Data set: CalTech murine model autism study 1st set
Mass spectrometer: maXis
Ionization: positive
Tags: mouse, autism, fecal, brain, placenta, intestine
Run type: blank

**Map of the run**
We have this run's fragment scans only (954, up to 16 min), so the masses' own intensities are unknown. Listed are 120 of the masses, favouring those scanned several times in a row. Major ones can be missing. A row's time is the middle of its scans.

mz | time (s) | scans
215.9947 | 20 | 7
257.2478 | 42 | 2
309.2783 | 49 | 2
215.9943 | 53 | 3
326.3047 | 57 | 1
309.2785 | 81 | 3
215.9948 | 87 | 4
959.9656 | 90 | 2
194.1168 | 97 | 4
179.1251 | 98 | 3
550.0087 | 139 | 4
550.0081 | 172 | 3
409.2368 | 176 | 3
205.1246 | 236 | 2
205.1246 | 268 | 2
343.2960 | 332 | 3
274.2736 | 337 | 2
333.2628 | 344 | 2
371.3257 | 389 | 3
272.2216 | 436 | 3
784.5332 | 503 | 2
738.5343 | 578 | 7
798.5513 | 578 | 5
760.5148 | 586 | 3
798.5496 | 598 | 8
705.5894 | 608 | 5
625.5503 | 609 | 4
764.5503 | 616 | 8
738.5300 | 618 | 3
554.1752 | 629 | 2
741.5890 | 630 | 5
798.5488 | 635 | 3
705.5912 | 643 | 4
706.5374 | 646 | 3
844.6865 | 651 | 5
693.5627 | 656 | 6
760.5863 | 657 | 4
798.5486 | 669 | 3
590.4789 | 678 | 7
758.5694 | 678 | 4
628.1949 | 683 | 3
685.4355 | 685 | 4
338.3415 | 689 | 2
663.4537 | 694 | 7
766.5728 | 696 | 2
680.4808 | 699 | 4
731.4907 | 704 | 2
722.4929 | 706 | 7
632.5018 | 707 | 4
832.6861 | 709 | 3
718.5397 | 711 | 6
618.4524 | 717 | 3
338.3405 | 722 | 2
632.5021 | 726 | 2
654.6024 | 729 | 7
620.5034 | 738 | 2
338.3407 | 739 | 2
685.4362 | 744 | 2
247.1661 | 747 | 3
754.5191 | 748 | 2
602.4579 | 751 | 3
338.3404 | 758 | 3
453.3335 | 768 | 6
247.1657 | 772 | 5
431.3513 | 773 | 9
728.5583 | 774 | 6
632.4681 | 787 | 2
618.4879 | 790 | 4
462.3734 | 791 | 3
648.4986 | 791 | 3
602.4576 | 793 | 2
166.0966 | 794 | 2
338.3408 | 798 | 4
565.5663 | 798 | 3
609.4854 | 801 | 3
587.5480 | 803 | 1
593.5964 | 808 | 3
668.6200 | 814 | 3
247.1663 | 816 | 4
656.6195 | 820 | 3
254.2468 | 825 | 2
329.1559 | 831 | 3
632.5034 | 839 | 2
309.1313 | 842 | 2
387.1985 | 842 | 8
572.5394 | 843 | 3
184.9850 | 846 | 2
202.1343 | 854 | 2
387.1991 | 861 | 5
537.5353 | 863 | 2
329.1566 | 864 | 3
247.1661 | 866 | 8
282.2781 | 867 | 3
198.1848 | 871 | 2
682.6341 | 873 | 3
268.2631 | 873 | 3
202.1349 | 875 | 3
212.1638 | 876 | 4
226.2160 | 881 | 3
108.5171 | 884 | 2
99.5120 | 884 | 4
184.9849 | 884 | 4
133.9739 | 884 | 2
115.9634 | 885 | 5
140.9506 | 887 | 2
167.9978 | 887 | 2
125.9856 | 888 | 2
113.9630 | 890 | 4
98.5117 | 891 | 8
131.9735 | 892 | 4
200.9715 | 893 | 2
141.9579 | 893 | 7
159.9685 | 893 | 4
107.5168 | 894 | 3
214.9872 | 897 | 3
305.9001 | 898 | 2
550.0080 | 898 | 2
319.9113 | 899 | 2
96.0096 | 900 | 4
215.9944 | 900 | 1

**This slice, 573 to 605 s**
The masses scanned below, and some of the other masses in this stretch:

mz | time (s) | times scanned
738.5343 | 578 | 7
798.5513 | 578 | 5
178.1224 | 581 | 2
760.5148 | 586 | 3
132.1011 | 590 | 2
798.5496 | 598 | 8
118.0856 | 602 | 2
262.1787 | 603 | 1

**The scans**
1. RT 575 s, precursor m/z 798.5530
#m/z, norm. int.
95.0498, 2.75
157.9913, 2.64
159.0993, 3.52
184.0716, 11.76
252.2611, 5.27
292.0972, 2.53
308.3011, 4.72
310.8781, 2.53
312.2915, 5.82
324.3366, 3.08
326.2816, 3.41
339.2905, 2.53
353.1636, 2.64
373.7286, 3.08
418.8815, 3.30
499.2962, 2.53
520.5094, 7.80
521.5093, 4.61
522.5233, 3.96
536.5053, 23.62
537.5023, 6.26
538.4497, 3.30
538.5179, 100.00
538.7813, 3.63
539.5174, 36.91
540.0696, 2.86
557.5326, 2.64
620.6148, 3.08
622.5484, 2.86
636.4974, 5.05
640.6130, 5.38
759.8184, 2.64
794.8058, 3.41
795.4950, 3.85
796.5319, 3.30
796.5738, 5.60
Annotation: Probably PI-Cer 34:0;O3, C40H80NO12P, as [M+H]+. (p = 0.70).
Fragment ions: 636.4974 = C34H71NO7P+; 539.5174 = C38H67O+; 538.5179 = C34H68NO3+; 537.5023 = C38H65O+; 521.5093 = C38H65+; 520.5094 = C34H66NO2+; 184.0716 = C5H15NO4P+

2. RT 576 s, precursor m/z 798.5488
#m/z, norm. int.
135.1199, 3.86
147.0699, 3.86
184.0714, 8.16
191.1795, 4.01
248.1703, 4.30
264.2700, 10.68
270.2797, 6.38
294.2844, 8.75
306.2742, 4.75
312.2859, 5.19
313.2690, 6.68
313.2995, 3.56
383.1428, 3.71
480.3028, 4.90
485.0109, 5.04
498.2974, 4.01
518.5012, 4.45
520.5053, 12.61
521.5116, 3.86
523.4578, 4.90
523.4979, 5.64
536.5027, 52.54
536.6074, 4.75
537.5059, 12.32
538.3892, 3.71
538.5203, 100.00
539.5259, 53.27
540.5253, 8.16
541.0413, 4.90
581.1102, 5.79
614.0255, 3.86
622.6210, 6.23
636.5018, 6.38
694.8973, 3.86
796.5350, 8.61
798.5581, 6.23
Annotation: A weak lead: PI-Cer 34:0;O3, C40H80NO12P, [M+H]+. (p = 0.69).
Fragment ions: 636.5018 = C34H70NO9+; 538.5203 = C34H68NO3+; 536.6074 = C37H78N+; 536.5027 = C34H66NO3+; 520.5053 = C34H66NO2+; 270.2797 = C17H36NO+; 191.1795 = C14H23+; 184.0714 = C5H15NO4P+

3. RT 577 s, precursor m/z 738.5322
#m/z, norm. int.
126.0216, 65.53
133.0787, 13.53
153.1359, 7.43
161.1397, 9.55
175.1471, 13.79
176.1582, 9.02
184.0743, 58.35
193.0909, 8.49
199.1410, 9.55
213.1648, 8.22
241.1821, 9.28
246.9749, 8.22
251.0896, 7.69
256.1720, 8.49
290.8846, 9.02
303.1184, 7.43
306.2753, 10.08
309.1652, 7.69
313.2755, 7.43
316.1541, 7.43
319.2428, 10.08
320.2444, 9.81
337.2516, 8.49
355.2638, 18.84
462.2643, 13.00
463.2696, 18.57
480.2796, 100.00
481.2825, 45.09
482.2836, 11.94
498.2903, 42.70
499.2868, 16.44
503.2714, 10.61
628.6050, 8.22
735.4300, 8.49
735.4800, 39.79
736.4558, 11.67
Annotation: No confident match or formula.

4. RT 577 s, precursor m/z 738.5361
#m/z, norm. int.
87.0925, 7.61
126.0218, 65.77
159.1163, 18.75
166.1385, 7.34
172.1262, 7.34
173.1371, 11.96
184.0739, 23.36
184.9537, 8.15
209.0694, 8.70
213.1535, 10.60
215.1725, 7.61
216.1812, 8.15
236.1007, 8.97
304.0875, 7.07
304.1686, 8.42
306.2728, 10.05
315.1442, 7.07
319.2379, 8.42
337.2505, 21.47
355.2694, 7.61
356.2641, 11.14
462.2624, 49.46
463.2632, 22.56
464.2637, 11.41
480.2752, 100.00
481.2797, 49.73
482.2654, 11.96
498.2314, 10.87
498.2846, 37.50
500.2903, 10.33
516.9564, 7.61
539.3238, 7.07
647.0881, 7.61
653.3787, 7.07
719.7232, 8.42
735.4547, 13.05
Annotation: Not annotated.

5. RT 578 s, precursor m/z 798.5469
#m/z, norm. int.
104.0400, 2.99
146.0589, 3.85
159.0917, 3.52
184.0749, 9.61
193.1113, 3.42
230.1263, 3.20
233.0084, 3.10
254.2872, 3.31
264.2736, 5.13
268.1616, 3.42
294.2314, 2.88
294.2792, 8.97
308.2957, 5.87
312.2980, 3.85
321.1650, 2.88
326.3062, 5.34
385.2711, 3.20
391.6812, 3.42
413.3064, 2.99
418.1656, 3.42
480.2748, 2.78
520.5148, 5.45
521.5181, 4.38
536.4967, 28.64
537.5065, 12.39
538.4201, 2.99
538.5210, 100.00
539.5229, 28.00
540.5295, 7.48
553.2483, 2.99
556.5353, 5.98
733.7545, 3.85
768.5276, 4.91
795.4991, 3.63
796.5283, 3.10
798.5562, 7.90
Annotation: Probably PI-Cer 34:0;O3, C40H80NO12P, as [M+H]+. (p = 0.71).
Fragment ions: 540.5295 = C34H70NO3+; 326.3062 = C20H40NO2+; 308.2957 = C20H38NO+; 294.2792 = C19H36NO+; 184.0749 = C12H10NO+

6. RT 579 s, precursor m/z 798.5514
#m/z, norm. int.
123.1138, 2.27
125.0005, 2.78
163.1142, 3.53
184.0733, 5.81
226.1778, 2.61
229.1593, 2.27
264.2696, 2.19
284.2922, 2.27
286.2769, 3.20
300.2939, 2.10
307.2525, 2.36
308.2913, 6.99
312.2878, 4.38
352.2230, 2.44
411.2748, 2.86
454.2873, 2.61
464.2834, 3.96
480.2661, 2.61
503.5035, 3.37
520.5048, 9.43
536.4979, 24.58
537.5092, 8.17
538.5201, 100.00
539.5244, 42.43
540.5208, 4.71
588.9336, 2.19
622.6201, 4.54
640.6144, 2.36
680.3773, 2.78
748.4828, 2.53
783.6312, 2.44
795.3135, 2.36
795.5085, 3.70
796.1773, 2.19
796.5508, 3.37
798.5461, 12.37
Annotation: Probably PI-Cer 34:0;O3, C40H80NO12P, as [M+H]+. (p = 0.72).
Fragment ions: 798.5461 = precursor; 538.5201 = C34H68NO3+; 536.4979 = C34H66NO3+; 520.5048 = C34H66NO2+; 312.2878 = C19H38NO2+; 308.2913 = C20H38NO+; 184.0733 = C5H15NO4P+

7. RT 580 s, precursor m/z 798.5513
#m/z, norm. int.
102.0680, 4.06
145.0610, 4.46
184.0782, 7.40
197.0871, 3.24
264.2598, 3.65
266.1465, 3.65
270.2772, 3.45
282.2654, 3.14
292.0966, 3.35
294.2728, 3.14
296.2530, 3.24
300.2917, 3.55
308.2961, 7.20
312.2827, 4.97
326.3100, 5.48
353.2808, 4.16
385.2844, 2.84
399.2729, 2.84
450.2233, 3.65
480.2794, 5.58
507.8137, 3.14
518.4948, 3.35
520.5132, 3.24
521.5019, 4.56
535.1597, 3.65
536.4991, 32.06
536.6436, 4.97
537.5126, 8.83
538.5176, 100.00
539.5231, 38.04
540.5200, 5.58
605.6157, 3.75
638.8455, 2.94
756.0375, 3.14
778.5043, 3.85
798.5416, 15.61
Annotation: Probably PI-Cer 34:0;O3, C40H80NO12P, as [M+H]+. (p = 0.71).
Fragment ions: 798.5416 = precursor; 538.5176 = C34H68NO3+; 536.4991 = C34H66NO3+

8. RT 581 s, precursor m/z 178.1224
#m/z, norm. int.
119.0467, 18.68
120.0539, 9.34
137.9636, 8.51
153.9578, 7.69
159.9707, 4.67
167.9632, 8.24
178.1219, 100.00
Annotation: Ion formula C11H16NO+; adduct and structure open. A better scan would help confirm this.

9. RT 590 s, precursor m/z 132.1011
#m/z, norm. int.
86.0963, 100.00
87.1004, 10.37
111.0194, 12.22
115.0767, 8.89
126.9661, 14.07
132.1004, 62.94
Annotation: Tentatively Leucine, CC(C)CC(N)C(=O)O or a related isomer (C6H13NO2, [M+H]+). A better scan would help confirm this. (p = 0.59).
Fragment ions: 132.1004 = precursor; 86.0963 = C5H12N+ (loss of CH2O2)

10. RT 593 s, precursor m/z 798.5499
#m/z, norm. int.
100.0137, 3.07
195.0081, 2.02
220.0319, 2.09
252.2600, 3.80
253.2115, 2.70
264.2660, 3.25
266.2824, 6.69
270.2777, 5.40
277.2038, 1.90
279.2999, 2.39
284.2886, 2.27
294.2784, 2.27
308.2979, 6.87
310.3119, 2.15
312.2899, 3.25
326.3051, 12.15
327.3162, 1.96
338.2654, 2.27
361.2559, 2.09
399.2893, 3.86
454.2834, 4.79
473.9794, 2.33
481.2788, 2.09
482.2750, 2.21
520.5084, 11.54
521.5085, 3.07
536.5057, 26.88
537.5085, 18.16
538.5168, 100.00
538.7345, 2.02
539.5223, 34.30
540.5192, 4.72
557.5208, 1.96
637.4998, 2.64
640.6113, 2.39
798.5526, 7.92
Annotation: Probably PI-Cer 34:0;O3, C40H80NO12P, as [M+H]+. (p = 0.72).
Fragment ions: 798.5526 = precursor; 538.5168 = C34H68NO3+; 520.5084 = C34H66NO2+; 326.3051 = C20H40NO2+; 270.2777 = C17H36NO+; 266.2824 = C18H36N+

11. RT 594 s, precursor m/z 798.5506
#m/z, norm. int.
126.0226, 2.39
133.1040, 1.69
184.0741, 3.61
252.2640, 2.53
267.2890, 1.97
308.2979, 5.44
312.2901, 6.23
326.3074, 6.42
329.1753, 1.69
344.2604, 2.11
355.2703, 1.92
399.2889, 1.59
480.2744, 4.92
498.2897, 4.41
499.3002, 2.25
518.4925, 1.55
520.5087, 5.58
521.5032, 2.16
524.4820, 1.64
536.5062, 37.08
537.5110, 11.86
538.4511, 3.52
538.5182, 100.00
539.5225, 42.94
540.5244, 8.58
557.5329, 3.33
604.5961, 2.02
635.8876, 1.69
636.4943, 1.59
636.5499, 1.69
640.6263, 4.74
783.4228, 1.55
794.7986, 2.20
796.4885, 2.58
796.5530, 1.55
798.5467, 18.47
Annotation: Probably PI-Cer 34:0;O3, C40H80NO12P, as [M+H]+. (p = 0.73).
Fragment ions: 798.5467 = precursor; 538.5182 = C34H68NO3+; 520.5087 = C34H66NO2+; 312.2901 = C19H38NO2+

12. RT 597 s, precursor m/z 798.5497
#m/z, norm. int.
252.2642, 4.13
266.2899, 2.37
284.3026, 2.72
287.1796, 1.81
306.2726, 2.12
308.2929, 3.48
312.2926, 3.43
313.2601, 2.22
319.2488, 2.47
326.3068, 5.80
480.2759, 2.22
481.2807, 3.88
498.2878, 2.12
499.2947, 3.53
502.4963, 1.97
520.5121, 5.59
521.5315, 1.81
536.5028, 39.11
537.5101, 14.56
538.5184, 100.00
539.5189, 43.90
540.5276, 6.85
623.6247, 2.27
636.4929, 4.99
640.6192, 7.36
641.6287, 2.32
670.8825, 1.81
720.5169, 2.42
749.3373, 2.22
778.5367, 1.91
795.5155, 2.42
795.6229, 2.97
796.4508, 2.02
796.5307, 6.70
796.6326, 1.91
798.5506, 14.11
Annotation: Probably PI-Cer 34:0;O3, C40H80NO12P, as [M+H]+. (p = 0.72).
Fragment ions: 798.5506 = precursor; 636.4929 = C34H71NO7P+; 538.5184 = C34H68NO3+; 536.5028 = C34H66NO3+

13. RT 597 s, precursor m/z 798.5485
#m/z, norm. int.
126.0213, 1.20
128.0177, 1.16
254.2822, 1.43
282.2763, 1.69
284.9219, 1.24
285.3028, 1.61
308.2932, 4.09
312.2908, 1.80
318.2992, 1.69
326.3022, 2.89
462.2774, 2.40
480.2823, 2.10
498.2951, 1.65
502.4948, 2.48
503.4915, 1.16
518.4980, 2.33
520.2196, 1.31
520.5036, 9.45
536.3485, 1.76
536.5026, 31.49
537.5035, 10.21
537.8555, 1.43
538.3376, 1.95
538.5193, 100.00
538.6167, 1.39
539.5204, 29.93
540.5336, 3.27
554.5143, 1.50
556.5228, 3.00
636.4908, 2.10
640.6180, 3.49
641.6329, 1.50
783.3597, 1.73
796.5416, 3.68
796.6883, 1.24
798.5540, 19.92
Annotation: Probably PI-Cer 34:0;O3, C40H80NO12P, as [M+H]+. (p = 0.73).
Fragment ions: 798.5540 = precursor; 538.5193 = C34H68NO3+; 536.5026 = C34H66NO3+; 520.5036 = C34H66NO2+; 308.2932 = C20H38NO+

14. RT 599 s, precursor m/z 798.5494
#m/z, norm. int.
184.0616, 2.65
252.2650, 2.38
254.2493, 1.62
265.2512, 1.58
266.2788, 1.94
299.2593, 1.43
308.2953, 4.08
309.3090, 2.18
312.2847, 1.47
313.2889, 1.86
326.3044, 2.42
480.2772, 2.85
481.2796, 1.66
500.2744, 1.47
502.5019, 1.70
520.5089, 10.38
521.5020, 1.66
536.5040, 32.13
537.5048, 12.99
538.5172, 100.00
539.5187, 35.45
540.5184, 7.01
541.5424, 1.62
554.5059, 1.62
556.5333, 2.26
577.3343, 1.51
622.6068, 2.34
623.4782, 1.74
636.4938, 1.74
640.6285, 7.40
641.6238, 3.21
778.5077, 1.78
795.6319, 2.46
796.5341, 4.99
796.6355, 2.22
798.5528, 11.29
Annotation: Probably PI-Cer 34:0;O3, C40H80NO12P, as [M+H]+. (p = 0.73).
Fragment ions: 798.5528 = precursor; 538.5172 = C34H68NO3+; 536.5040 = C34H66NO3+; 520.5089 = C34H66NO2+; 308.2953 = C20H38NO+

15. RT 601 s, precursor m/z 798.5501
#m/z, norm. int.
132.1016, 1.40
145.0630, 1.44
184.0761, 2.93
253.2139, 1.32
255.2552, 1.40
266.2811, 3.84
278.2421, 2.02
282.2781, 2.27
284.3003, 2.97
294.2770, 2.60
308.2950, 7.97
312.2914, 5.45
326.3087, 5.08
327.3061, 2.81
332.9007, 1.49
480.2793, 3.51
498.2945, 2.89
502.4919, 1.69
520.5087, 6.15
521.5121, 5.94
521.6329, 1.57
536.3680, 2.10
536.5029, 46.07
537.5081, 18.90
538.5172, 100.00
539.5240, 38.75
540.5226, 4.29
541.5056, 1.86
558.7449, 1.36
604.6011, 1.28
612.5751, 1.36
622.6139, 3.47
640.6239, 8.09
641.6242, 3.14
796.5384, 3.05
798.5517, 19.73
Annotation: Probably PI-Cer 34:0;O3, C40H80NO12P, as [M+H]+. (p = 0.73).
Fragment ions: 798.5517 = precursor; 538.5172 = C34H68NO3+; 536.5029 = C34H66NO3+; 520.5087 = C34H66NO2+; 308.2950 = C20H38NO+

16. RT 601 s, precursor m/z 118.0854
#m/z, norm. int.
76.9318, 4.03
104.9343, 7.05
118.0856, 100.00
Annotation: Tentative composition C5H12NO2+.

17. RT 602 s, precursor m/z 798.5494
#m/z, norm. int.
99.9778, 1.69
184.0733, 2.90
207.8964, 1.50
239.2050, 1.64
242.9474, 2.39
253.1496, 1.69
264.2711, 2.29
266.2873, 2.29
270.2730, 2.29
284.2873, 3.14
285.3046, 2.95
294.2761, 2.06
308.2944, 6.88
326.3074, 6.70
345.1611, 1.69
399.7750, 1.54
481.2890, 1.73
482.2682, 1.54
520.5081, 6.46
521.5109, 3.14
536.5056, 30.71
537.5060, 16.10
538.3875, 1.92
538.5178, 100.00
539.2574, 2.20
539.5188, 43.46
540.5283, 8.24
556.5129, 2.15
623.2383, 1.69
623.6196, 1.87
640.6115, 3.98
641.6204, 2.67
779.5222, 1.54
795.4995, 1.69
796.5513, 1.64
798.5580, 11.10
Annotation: Probably PI-Cer 34:0;O3, C40H80NO12P, as [M+H]+. (p = 0.74).
Fragment ions: 538.5178 = C34H68NO3+; 520.5081 = C34H66NO2+; 308.2944 = C20H38NO+

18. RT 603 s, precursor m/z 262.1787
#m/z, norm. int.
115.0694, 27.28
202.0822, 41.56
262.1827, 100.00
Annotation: Tentative composition C16H24NO2+. A better scan would help confirm this.

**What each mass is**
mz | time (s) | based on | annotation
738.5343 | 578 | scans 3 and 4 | unknown
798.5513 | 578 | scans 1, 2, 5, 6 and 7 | likely PI-Cer 34:0;O3, C40H80NO12P [M+H]+
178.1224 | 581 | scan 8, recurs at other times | probably C11H16NO+ (perhaps background, or a peak's tail)
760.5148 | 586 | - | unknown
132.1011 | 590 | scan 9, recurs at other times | tentatively Leucine or an isomer, C6H13NO2 [M+H]+ (perhaps background, or a peak's tail)
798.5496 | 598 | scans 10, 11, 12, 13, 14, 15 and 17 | likely PI-Cer 34:0;O3, C40H80NO12P [M+H]+
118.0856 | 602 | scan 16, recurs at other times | tentatively C5H12NO2+ (perhaps background, or a peak's tail)
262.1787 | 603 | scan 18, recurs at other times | tentatively C16H24NO2+ (perhaps background, or a peak's tail)